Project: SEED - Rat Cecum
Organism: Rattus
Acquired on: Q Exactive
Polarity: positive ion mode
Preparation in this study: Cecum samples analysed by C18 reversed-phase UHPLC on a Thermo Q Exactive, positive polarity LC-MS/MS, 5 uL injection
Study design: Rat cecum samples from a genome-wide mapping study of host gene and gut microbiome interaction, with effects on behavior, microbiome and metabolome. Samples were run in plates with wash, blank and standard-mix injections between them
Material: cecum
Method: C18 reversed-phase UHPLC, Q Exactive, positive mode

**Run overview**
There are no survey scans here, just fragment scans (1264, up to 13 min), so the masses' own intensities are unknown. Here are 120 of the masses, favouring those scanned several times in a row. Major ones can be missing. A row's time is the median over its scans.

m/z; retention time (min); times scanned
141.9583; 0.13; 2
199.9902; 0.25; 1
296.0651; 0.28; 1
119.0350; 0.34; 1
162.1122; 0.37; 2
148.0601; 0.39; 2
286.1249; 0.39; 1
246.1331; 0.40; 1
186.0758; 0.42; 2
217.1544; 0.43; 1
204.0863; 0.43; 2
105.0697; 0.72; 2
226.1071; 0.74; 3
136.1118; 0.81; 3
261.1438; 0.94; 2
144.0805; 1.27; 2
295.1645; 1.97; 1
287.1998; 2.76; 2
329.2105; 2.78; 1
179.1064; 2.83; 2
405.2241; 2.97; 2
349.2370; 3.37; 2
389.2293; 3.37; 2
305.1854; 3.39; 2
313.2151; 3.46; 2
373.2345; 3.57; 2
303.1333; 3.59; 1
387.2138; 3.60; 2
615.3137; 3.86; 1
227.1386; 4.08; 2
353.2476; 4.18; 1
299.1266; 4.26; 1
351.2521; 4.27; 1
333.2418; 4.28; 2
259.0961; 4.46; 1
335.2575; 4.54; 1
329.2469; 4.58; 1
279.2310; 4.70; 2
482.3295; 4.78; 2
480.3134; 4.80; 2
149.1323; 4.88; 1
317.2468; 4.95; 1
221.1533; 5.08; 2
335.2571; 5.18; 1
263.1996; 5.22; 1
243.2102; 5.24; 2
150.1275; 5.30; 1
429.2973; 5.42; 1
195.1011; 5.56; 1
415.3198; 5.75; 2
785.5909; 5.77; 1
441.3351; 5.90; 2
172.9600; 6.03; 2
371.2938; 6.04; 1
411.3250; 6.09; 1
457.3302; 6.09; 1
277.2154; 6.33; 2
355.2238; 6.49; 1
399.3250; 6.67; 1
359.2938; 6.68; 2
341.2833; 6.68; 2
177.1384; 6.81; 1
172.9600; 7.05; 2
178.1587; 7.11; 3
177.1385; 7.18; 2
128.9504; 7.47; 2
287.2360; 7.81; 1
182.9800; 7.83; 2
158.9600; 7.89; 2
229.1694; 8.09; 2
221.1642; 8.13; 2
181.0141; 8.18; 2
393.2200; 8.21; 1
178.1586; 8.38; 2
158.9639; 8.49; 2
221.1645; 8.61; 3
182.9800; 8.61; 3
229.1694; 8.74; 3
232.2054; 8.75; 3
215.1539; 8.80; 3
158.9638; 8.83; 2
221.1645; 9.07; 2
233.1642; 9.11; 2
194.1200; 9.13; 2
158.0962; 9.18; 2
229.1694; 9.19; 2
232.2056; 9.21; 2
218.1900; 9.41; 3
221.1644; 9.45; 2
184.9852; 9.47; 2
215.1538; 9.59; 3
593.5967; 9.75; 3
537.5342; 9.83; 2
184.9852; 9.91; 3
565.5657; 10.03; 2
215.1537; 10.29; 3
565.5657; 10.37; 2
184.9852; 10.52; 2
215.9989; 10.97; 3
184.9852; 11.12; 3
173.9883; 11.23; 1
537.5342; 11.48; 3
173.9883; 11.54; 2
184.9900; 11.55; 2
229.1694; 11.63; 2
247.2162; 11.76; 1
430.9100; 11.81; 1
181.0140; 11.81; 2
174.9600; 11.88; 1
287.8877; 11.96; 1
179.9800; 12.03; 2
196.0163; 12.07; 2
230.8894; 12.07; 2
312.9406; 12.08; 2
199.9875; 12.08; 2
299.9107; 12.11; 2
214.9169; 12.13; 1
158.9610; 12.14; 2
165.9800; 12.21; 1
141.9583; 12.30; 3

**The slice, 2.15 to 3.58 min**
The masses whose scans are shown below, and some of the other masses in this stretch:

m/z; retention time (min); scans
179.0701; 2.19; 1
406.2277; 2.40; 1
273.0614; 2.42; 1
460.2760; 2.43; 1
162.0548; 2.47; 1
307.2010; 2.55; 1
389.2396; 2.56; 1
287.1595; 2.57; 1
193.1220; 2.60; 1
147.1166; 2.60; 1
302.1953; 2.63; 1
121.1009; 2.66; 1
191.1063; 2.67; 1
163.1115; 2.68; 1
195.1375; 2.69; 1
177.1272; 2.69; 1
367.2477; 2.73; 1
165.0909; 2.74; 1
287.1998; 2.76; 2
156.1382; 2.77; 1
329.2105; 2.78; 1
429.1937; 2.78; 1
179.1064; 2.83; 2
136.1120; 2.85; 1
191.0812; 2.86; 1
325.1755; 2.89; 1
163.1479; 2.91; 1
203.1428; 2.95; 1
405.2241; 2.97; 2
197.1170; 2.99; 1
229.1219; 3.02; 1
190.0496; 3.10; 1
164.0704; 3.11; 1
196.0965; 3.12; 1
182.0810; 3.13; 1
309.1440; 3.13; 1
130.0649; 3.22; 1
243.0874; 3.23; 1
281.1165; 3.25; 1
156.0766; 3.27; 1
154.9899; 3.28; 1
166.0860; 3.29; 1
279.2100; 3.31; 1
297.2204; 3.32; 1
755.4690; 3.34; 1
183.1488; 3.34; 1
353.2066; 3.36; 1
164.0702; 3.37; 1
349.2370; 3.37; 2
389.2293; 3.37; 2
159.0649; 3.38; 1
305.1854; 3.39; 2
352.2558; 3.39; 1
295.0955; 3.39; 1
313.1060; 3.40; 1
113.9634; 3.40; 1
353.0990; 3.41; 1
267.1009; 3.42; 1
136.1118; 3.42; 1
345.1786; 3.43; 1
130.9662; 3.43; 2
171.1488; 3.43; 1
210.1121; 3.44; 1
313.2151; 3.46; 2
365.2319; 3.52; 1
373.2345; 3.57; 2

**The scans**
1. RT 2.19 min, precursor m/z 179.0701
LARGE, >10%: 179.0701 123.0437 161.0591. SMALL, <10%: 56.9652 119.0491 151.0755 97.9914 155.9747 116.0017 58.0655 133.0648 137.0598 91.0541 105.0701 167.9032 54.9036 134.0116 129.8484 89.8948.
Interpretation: Likely formula C10H10O3 ([M+H]+, ion C10H11O3+). Estimated probability 0.92.
Fragment ions:
- m/z 119.0491 C8H7O+ (loss of C2H4O2)
- m/z 123.0437 C7H7O2+ (loss of C3H4O)
- m/z 133.0648 C9H9O+ (loss of CH2O2)
- m/z 137.0598 C8H9O2+ (loss of C2H2O)
- m/z 151.0755 C9H11O2+ (loss of CO)
- m/z 161.0591 C10H9O2+ (loss of H2O)
- m/z 179.0701 C10H11O3+ (precursor)
Chance of each structure for C10H10O3 [M+H]+:
- 5,6-dihydroxy-2-methyl-2,3-dihydroinden-1-one, CC1Cc2cc(O)c(O)cc2C1=O (0.17)
- 3-(3,4-dihydroxyphenyl)-2-methylprop-2-enal, CC(C=O)=Cc1ccc(O)c(O)c1 (0.04)
- 6,7-dihydroxy-3,4-dihydro-2H-naphthalen-1-one, O=C1CCCc2cc(O)c(O)cc21 (0.03)
- not listed (0.76)

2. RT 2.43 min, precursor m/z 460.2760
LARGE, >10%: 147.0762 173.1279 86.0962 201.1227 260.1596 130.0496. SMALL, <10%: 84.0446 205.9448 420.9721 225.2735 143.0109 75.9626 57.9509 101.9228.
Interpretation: Likely formula C20H37N5O7 ([M+H]+, ion C20H38N5O7+). Estimated probability 0.99.
Fragment ions:
- m/z 84.0446 C4H6NO+
- m/z 86.0962 C5H12N+
- m/z 130.0496 C5H8NO3+
- m/z 147.0762 C5H11N2O3+
- m/z 173.1279 C8H17N2O2+
- m/z 201.1227 C9H17N2O3+
- m/z 260.1596 C11H22N3O4+

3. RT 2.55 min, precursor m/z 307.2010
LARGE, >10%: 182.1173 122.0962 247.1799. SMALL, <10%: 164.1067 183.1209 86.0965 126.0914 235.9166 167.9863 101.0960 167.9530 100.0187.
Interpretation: Ion formula probably C17H27N2O3+. Estimated probability 0.51.
Fragment ions:
- m/z 86.0965 C5H12N+
- m/z 101.0960 C6H13O+
- m/z 122.0962 C8H12N+ (loss of C9H15NO3)
- m/z 126.0914 C7H12NO+ (loss of C10H15NO2)
- m/z 164.1067 C10H14NO+ (loss of C7H13NO2)
- m/z 182.1173 C10H16NO2+ (loss of C7H11NO)
- m/z 247.1799 C15H23N2O+ (loss of C2H4O2)

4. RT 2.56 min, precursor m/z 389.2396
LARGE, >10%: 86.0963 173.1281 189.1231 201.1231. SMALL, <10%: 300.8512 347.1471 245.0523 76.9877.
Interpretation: Likely formula C17H32N4O6 ([M+H]+, ion C17H33N4O6+). Estimated probability 0.98. Likely class: Polypeptides.
Fragment ions:
- m/z 86.0963 C5H12N+
- m/z 173.1281 C8H17N2O2+
- m/z 189.1231 C8H17N2O3+
- m/z 201.1231 C9H17N2O3+ (loss of C8H16N2O3)
Chance of each structure for C17H32N4O6 [M+H]+:
- CC(C)CC(NC(=O)C(N)CO)C(=O)NC(CC(C)C)C(=O)NCC(=O)O (in silico) (0.12)
- CCC(C)C(NC(=O)C(N)CO)C(=O)NC(CC(C)C)C(=O)NCC(=O)O (in silico) (0.03)
- not listed (0.85)

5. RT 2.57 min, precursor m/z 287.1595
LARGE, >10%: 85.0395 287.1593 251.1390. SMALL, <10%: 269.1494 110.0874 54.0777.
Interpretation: Likely formula C13H22N2O5 ([M+H]+, ion C13H23N2O5+). Estimated probability 0.82.
Fragment ions:
- m/z 85.0395 C3H5N2O+
- m/z 251.1390 C13H19N2O3+ (loss of 2 H2O)
- m/z 269.1494 C13H21N2O4+ (loss of H2O)
- m/z 287.1593 C13H23N2O5+ (precursor)
Chance of each structure for C13H22N2O5 [M+H]+:
- O=C(O)CCCCCCCC(C(=O)O)C1CNC(=O)N1 (in silico) (0.13)
- not listed (0.87)

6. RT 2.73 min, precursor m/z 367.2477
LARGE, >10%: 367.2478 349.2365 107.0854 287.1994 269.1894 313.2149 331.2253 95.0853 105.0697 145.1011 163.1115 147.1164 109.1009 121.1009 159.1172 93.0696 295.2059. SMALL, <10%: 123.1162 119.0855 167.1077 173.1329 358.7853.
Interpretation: Ion formula C21H35O5+; adduct and structure open. Estimated probability 1.00.
Fragment ions:
- m/z 93.0696 C7H9+
- m/z 95.0853 C7H11+
- m/z 105.0697 C8H9+
- m/z 107.0854 C8H11+
- m/z 109.1009 C8H13+
- m/z 119.0855 C9H11+
- m/z 121.1009 C9H13+
- m/z 123.1162 C9H15+
- m/z 145.1011 C11H13+
- m/z 147.1164 C11H15+
- m/z 159.1172 C12H15+
- m/z 163.1115 C11H15O+
- m/z 173.1329 C13H17+ (loss of C8H18O5)
- m/z 269.1894 C19H25O+
- m/z 287.1994 C19H27O2+
- m/z 295.2059 C21H27O+
- m/z 313.2149 C21H29O2+ (loss of 3 H2O)
- m/z 331.2253 C21H31O3+ (loss of 2 H2O)
- m/z 349.2365 C21H33O4+ (loss of H2O)
- m/z 367.2478 C21H35O5+ (precursor)

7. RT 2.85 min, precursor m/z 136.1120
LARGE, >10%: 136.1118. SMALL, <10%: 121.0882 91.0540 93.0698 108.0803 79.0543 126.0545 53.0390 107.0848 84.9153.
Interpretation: Ion formula C9H14N+; adduct and structure open. Estimated probability 1.00.
Fragment ions:
- m/z 53.0390 C4H5+ (loss of C5H9N)
- m/z 79.0543 C6H7+ (loss of C3H7N)
- m/z 91.0540 C7H7+ (loss of C2H7N)
- m/z 93.0698 C7H9+ (loss of C2H5N)
- m/z 107.0848 C8H11+ (loss of CH3N)
- m/z 108.0803 C7H10N+ (loss of C2H4)
- m/z 121.0882 C8H11N+•
- m/z 136.1118 C9H14N+ (precursor)

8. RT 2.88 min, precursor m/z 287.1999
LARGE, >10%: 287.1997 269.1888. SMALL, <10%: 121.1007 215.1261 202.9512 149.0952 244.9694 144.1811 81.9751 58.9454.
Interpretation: Ion formula C19H27O2+; adduct and structure open. Estimated probability 0.93.
Fragment ions:
- m/z 121.1007 C9H13+ (loss of C10H14O2)
- m/z 149.0952 C10H13O+ (loss of C9H14O)
- m/z 269.1888 C19H25O+ (loss of H2O)
- m/z 287.1997 C19H27O2+ (precursor)
Chance of each structure for C19H26O2 [M+H]+:
- CC12CCC3C(CCC4CCCC(=O)C43C)C1=CC=C2O (0.16)
- androst-5-ene-3,17-dione, CC12CCC3C(CC=C4CC(=O)CCC43C)C1CCC2=O (0.06)
- CC12CCC3C(CC=C4CC(O)CCC43C)C1=CCC2=O (0.05)
- not listed (0.73)

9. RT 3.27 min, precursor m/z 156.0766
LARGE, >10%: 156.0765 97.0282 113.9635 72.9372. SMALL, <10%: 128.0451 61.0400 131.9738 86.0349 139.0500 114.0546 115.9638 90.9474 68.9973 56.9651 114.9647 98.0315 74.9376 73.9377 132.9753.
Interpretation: Likely formula C6H9N3O2 ([M+H]+, ion C6H10N3O2+). Estimated probability 0.77.
Fragment ions:
- m/z 68.9973 C3HO2+ (loss of C3H9N3)
- m/z 97.0282 C5H5O2+ (loss of CH5N3)
- m/z 114.0546 C5H8NO2+ (loss of CH2N2)
- m/z 128.0451 C4H6N3O2+ (loss of C2H4)
- m/z 139.0500 C6H7N2O2+ (loss of NH3)
- m/z 156.0765 C6H10N3O2+ (precursor)
Chance of each structure for C6H9N3O2 [M+H]+:
- 5-ethyl-2-imino-1,3-diazinane-4,6-dione, CCC1C(=O)NC(=N)NC1=O (0.34)
- 2-amino-3,5,6,7a-tetrahydrofuro[2,3-d]pyrimidin-4-ol, NC1=NC2OCCC2=C(O)N1 (0.04)
- not listed (0.62)

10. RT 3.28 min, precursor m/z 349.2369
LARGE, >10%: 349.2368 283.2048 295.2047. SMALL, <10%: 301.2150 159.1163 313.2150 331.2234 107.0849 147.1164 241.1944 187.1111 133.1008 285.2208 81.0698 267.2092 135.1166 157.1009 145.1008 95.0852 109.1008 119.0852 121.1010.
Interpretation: Tentatively Alfadolone, CC12CC(=O)C3C(CCC4CC(O)CCC43C)C1CCC2C(=O)CO or a related isomer (C21H32O4, [M+H]+). Estimated probability 0.65.
Fragment ions:
- m/z 81.0698 C6H9+
- m/z 95.0852 C7H11+
- m/z 107.0849 C8H11+
- m/z 109.1008 C8H13+
- m/z 119.0852 C9H11+
- m/z 121.1010 C9H13+
- m/z 133.1008 C10H13+
- m/z 135.1166 C10H15+
- m/z 145.1008 C11H13+
- m/z 147.1164 C11H15+
- m/z 157.1009 C12H13+ (loss of C9H20O4)
- m/z 159.1163 C12H15+ (loss of C9H18O4)
- m/z 187.1111 C13H15O+ (loss of C8H18O3)
- m/z 241.1944 C18H25+ (loss of C3H8O4)
- m/z 283.2048 C20H27O+
- m/z 285.2208 C20H29O+ (loss of CH2O2 + H2O)
- m/z 295.2047 C21H27O+ (loss of 3 H2O)
- m/z 301.2150 C20H29O2+ (loss of CH4O2)
- m/z 313.2150 C21H29O2+ (loss of 2 H2O)
- m/z 349.2368 C21H33O4+ (precursor)
Chance of each structure for C21H32O4 [M+H]+:
- Alfadolone, CC12CC(=O)C3C(CCC4CC(O)CCC43C)C1CCC2C(=O)CO (0.43)
- CC(=O)C1(O)CCC2C3CCC4CC(O)CCC4(C)C3C(=O)CC21C (0.14)
- CC12CCCCC1CCC1C2C2CC3(C(O)O2)C(C(=O)CO)CCC13 (0.09)
- CC12CCC(O)CC1CCC1C2CCC2(C)C1CC1OC12C(=O)CO (0.04)
- CC12CC3OC34C(CCC3CCCCC34C)C1CCC2(O)C(=O)CO (0.04)
- not listed (0.26)

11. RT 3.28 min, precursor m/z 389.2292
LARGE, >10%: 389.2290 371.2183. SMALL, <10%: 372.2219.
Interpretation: Tentatively Arbaprostil, CCCCCC(C)(O)C=CC1C(O)CC(=O)C1CC=CCCCC(=O)O (C21H34O5, [M+Na]+). Estimated probability 0.65. Likely class: Fatty Acyls.
Fragment ions:
- m/z 371.2183 C21H32NaO4+ (loss of H2O)
- m/z 389.2290 C21H34NaO5+ (precursor)
Chance of each structure for C21H34O5 [M+Na]+:
- Arbaprostil, CCCCCC(C)(O)C=CC1C(O)CC(=O)C1CC=CCCCC(=O)O (0.65)
- Prostaglandin E2 methyl ester, CCCCCC(O)C=CC1C(O)CC(=O)C1CC=CCCCC(=O)OC (0.04)
- CCCCCC(O)C=CC1C(CCCCCCC(=O)O)=C(C=O)CC1O (0.03)
- not listed (0.28)

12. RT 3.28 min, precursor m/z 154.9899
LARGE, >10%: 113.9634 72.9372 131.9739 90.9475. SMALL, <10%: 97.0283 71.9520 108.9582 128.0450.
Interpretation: Likely inorganic or metal-containing ion. Estimated probability 0.80.

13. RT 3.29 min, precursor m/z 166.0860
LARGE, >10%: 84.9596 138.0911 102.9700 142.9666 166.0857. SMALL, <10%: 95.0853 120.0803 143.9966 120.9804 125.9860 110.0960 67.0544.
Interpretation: Ion formula C9H12NO2+; adduct and structure open. Much of the strong signal is not assigned to this ion.

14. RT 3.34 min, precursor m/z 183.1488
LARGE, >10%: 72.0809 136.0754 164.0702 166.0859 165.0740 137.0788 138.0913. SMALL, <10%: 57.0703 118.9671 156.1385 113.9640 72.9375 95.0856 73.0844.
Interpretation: Ion formula C10H19N2O+; adduct and structure open. Much of the strong signal is not assigned to this ion.

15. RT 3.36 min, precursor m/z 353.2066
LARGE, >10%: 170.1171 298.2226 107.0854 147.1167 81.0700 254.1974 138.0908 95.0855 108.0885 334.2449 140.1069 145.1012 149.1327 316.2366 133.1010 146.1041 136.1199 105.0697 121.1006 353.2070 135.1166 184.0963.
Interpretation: Ion formula probably C21H30NaO3+. Another ion of the same compound would help confirm this.

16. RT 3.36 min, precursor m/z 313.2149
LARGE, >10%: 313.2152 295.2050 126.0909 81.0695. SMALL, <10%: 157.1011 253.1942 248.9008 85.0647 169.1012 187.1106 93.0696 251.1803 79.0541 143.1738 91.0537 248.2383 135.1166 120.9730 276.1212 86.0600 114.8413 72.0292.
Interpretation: Ion formula C21H29O2+; adduct and structure open. Estimated probability 0.90.
Fragment ions:
- m/z 79.0541 C6H7+
- m/z 81.0695 C6H9+
- m/z 85.0647 C5H9O+
- m/z 91.0537 C7H7+
- m/z 93.0696 C7H9+
- m/z 135.1166 C10H15+ (loss of C11H14O2)
- m/z 157.1011 C12H13+ (loss of C9H16O2)
- m/z 169.1012 C13H13+ (loss of C8H16O2)
- m/z 187.1106 C13H15O+ (loss of C8H14O)
- m/z 253.1942 C19H25+ (loss of C2H4O2)
- m/z 295.2050 C21H27O+ (loss of H2O)
- m/z 313.2152 C21H29O2+ (precursor)
Chance of each structure:
- dydrogesterone, CC(=O)C1CCC2C3C=CC4=CC(=O)CCC4(C)C3CCC12C as [M+H]+ (0.23)
- 6beta-hydroxyprogesterone, CC(=O)C1CCC2C3CC(O)C4=CC(=O)CCC4(C)C3CCC12C as [M+H-H2O]+ (0.04)
- CC1(C)CC2=C3C=CC4(C)C(CCC4(C)O)C3CCC2=CC1=O as [M+H]+ (0.03)
- not listed (0.70)

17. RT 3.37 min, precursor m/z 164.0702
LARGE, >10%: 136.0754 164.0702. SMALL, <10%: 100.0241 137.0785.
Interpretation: Ion formula C9H10NO2+; adduct and structure open. This scan alone may not settle the call. Estimated probability 0.98.
Fragment ions:
- m/z 136.0754 C8H10NO+ (loss of CO)
- m/z 164.0702 C9H10NO2+ (precursor)
Chance of each structure for C9H11NO3 [M+H-H2O]+:
- Tyrosine, NC(Cc1ccc(O)cc1)C(=O)O (0.27)
- not listed (0.73)

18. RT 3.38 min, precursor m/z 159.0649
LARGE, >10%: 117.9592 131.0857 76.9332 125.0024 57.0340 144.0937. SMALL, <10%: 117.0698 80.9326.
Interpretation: Ion formula probably C7H11O4+. This scan alone may not settle the call.

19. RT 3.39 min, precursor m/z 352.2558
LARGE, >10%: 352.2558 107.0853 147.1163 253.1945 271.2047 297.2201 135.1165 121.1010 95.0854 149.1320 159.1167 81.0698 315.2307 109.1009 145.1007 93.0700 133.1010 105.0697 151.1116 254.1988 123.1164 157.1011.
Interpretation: By mass alone: 151.1116 C10H15O+, 149.1320 C11H17+, 147.1163 C11H15+, 145.1007 C11H13+, 135.1165 C10H15+, 133.1010 C10H13+, 123.1164 C9H15+, 121.1010 C9H13+, 109.1009 C8H13+, 107.0853 C8H11+, 105.0697 C8H9+, 95.0854 C7H11+, 93.0700 C7H9+, 81.0698 C6H9+. No confident formula. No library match.

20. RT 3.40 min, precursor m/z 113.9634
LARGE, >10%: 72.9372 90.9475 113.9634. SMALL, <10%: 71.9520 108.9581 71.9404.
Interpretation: Likely inorganic or metal-containing ion. Estimated probability 0.80.

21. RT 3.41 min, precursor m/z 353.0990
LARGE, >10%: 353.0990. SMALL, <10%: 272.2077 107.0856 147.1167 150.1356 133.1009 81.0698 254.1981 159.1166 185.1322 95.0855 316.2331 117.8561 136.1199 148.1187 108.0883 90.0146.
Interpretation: Ion formula probably C18H18NaO6+.

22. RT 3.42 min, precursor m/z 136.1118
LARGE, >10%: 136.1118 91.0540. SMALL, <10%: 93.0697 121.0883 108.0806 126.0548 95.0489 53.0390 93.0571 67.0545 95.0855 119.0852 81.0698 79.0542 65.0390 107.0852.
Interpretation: Ion formula C9H14N+; adduct and structure open. Estimated probability 1.00.
Fragment ions:
- m/z 53.0390 C4H5+ (loss of C5H9N)
- m/z 65.0390 C5H5+ (loss of C4H9N)
- m/z 67.0545 C5H7+ (loss of C4H7N)
- m/z 79.0542 C6H7+ (loss of C3H7N)
- m/z 81.0698 C6H9+ (loss of C3H5N)
- m/z 91.0540 C7H7+ (loss of C2H7N)
- m/z 93.0697 C7H9+ (loss of C2H5N)
- m/z 95.0855 C7H11+ (loss of C2H3N)
- m/z 107.0852 C8H11+ (loss of CH3N)
- m/z 108.0806 C7H10N+ (loss of C2H4)
- m/z 119.0852 C9H11+ (loss of NH3)
- m/z 121.0883 C8H11N+•
- m/z 136.1118 C9H14N+ (precursor)

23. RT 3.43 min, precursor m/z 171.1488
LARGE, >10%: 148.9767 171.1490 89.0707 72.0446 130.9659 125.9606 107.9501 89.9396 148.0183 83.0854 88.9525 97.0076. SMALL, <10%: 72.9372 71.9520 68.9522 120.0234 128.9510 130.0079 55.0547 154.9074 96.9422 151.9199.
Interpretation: Ion formula probably C9H19N2O+. Much of the strong signal is not assigned to this ion.

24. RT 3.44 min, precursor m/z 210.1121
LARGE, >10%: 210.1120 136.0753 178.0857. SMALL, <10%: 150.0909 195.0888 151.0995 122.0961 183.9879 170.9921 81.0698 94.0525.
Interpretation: Likely formula C11H15NO3 ([M+H]+, ion C11H16NO3+). Estimated probability 0.87.
Fragment ions:
- m/z 81.0698 C6H9+ (loss of C5H7NO3)
- m/z 122.0961 C8H12N+ (loss of C3H4O3)
- m/z 136.0753 C8H10NO+ (loss of C3H6O2)
- m/z 150.0909 C9H12NO+ (loss of C2H4O2)
- m/z 178.0857 C10H12NO2+ (loss of CH4O)
- m/z 195.0888 C10H13NO3+•
- m/z 210.1120 C11H16NO3+ (precursor)

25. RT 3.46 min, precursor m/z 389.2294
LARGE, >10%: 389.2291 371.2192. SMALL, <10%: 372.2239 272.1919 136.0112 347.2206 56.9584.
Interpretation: Tentatively Arbaprostil, CCCCCC(C)(O)C=CC1C(O)CC(=O)C1CC=CCCCC(=O)O (C21H34O5, [M+Na]+). Estimated probability 0.55.
Fragment ions:
- m/z 347.2206 C21H31O4+
- m/z 371.2192 C21H32NaO4+ (loss of H2O)
- m/z 389.2291 C21H34NaO5+ (precursor)
Chance of each structure for C21H34O5 [M+Na]+:
- Arbaprostil, CCCCCC(C)(O)C=CC1C(O)CC(=O)C1CC=CCCCC(=O)O (0.55)
- CCCCC(C)C(O)C=CC1C(O)CC(=O)C1CC=CCCCC(=O)O (0.07)
- 15(R)-15-methyl Prostaglandin D2, CCCCCC(C)(O)C=CC1C(=O)CC(O)C1CC=CCCCC(=O)O (0.06)
- not listed (0.32)

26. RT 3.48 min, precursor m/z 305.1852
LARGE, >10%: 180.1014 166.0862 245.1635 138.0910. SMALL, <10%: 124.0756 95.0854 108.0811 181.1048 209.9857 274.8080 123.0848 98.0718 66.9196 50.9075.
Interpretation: Ion formula C17H25N2O3+; adduct and structure open. Estimated probability 0.98.
Fragment ions:
- m/z 95.0854 C7H11+
- m/z 108.0811 C7H10N+ (loss of C10H15NO3)
- m/z 124.0756 C7H10NO+ (loss of C10H15NO2)
- m/z 138.0910 C8H12NO+ (loss of C9H13NO2)
- m/z 166.0862 C9H12NO2+ (loss of C8H13NO)
- m/z 180.1014 C10H14NO2+ (loss of C7H11NO)
- m/z 245.1635 C15H21N2O+ (loss of C2H4O2)

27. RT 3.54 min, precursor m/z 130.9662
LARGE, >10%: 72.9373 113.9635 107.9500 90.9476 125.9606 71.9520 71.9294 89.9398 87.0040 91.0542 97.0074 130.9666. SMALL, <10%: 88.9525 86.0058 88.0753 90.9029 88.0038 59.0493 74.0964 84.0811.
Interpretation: Likely inorganic or metal-containing ion. Estimated probability 0.80.

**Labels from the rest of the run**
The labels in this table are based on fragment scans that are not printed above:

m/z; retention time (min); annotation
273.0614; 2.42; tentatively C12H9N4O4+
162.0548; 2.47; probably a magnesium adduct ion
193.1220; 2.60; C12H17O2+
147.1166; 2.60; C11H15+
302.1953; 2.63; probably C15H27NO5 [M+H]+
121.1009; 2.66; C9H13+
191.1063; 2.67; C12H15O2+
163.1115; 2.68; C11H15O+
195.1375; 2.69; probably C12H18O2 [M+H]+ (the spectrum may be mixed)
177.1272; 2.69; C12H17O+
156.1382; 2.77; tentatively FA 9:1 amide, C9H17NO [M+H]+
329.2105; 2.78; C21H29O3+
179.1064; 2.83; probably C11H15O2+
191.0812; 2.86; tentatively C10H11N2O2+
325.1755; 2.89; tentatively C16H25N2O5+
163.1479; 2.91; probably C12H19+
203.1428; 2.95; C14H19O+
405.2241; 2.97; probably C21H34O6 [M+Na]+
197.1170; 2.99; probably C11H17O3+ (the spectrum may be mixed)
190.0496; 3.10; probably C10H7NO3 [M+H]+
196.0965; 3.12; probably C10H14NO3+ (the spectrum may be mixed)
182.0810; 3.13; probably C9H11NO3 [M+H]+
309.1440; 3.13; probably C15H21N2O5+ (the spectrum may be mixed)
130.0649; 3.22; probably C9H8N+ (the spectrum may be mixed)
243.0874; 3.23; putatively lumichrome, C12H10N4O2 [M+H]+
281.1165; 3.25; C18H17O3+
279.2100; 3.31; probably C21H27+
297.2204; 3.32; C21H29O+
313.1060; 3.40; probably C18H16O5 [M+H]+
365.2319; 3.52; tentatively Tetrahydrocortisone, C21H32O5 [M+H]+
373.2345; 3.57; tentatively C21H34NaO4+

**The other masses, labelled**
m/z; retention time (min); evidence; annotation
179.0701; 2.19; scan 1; probably C10H10O3 [M+H]+
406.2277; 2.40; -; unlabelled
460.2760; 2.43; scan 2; probably C20H37N5O7 [M+H]+
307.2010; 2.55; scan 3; tentatively C17H27N2O3+
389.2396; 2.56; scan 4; probably C17H32N4O6 [M+H]+
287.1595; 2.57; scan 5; probably C13H22N2O5 [M+H]+
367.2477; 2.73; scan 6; C21H35O5+
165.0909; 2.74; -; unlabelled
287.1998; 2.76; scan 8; C19H27O2+
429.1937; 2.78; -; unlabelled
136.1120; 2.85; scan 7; C9H14N+
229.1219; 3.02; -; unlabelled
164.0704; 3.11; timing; probably [M+H-H2O]+ of the molecule that gives 182.0810 (C9H11NO3)
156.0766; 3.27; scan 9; probably C6H9N3O2 [M+H]+
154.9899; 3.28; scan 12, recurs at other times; probably an inorganic or metal-containing ion (perhaps background, or a peak's tail)
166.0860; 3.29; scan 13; probably C9H12NO2+ (the spectrum may be mixed)
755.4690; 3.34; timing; probably [2M+Na]+ of the molecule that gives 389.2293 (tentatively Arbaprostil)
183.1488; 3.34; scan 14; probably C10H19N2O+ (the spectrum may be mixed)
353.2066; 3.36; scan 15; tentatively C21H30NaO3+
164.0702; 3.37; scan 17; probably C9H10NO2+
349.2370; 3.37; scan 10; tentatively Alfadolone or an isomer, C21H32O4 [M+H]+
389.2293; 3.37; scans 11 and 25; tentatively Arbaprostil, C21H34O5 [M+Na]+
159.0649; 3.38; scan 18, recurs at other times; tentatively C7H11O4+ (perhaps background, or a peak's tail)
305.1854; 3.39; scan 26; C17H25N2O3+
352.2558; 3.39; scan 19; unlabelled
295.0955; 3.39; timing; probably [M+H-H2O]+ of the molecule that gives 313.1060 (C18H16O5)
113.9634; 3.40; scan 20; probably an inorganic or metal-containing ion
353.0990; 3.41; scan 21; tentatively C18H18NaO6+
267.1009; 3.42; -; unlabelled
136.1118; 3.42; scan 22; C9H14N+
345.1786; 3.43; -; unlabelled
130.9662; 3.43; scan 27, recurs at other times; probably an inorganic or metal-containing ion (perhaps background, or a peak's tail)
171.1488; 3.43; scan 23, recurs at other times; tentatively C9H19N2O+ (the spectrum may be mixed) (perhaps background, or a peak's tail)
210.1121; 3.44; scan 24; probably C11H15NO3 [M+H]+
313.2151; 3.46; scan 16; C21H29O2+

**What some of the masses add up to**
- At 3.13 min, 2 masses probably come from one molecule, C9H11NO3: 182.0810 [M+H]+ and 164.0704 [M+H-H2O]+.
- At 3.37 min, 2 masses probably come from one molecule, tentatively Arbaprostil (C21H34O5): 389.2293 [M+Na]+ and 755.4690 [2M+Na]+.
- At 3.40 min, 2 masses probably come from one molecule, C18H16O5: 313.1060 [M+H]+ and 295.0955 [M+H-H2O]+.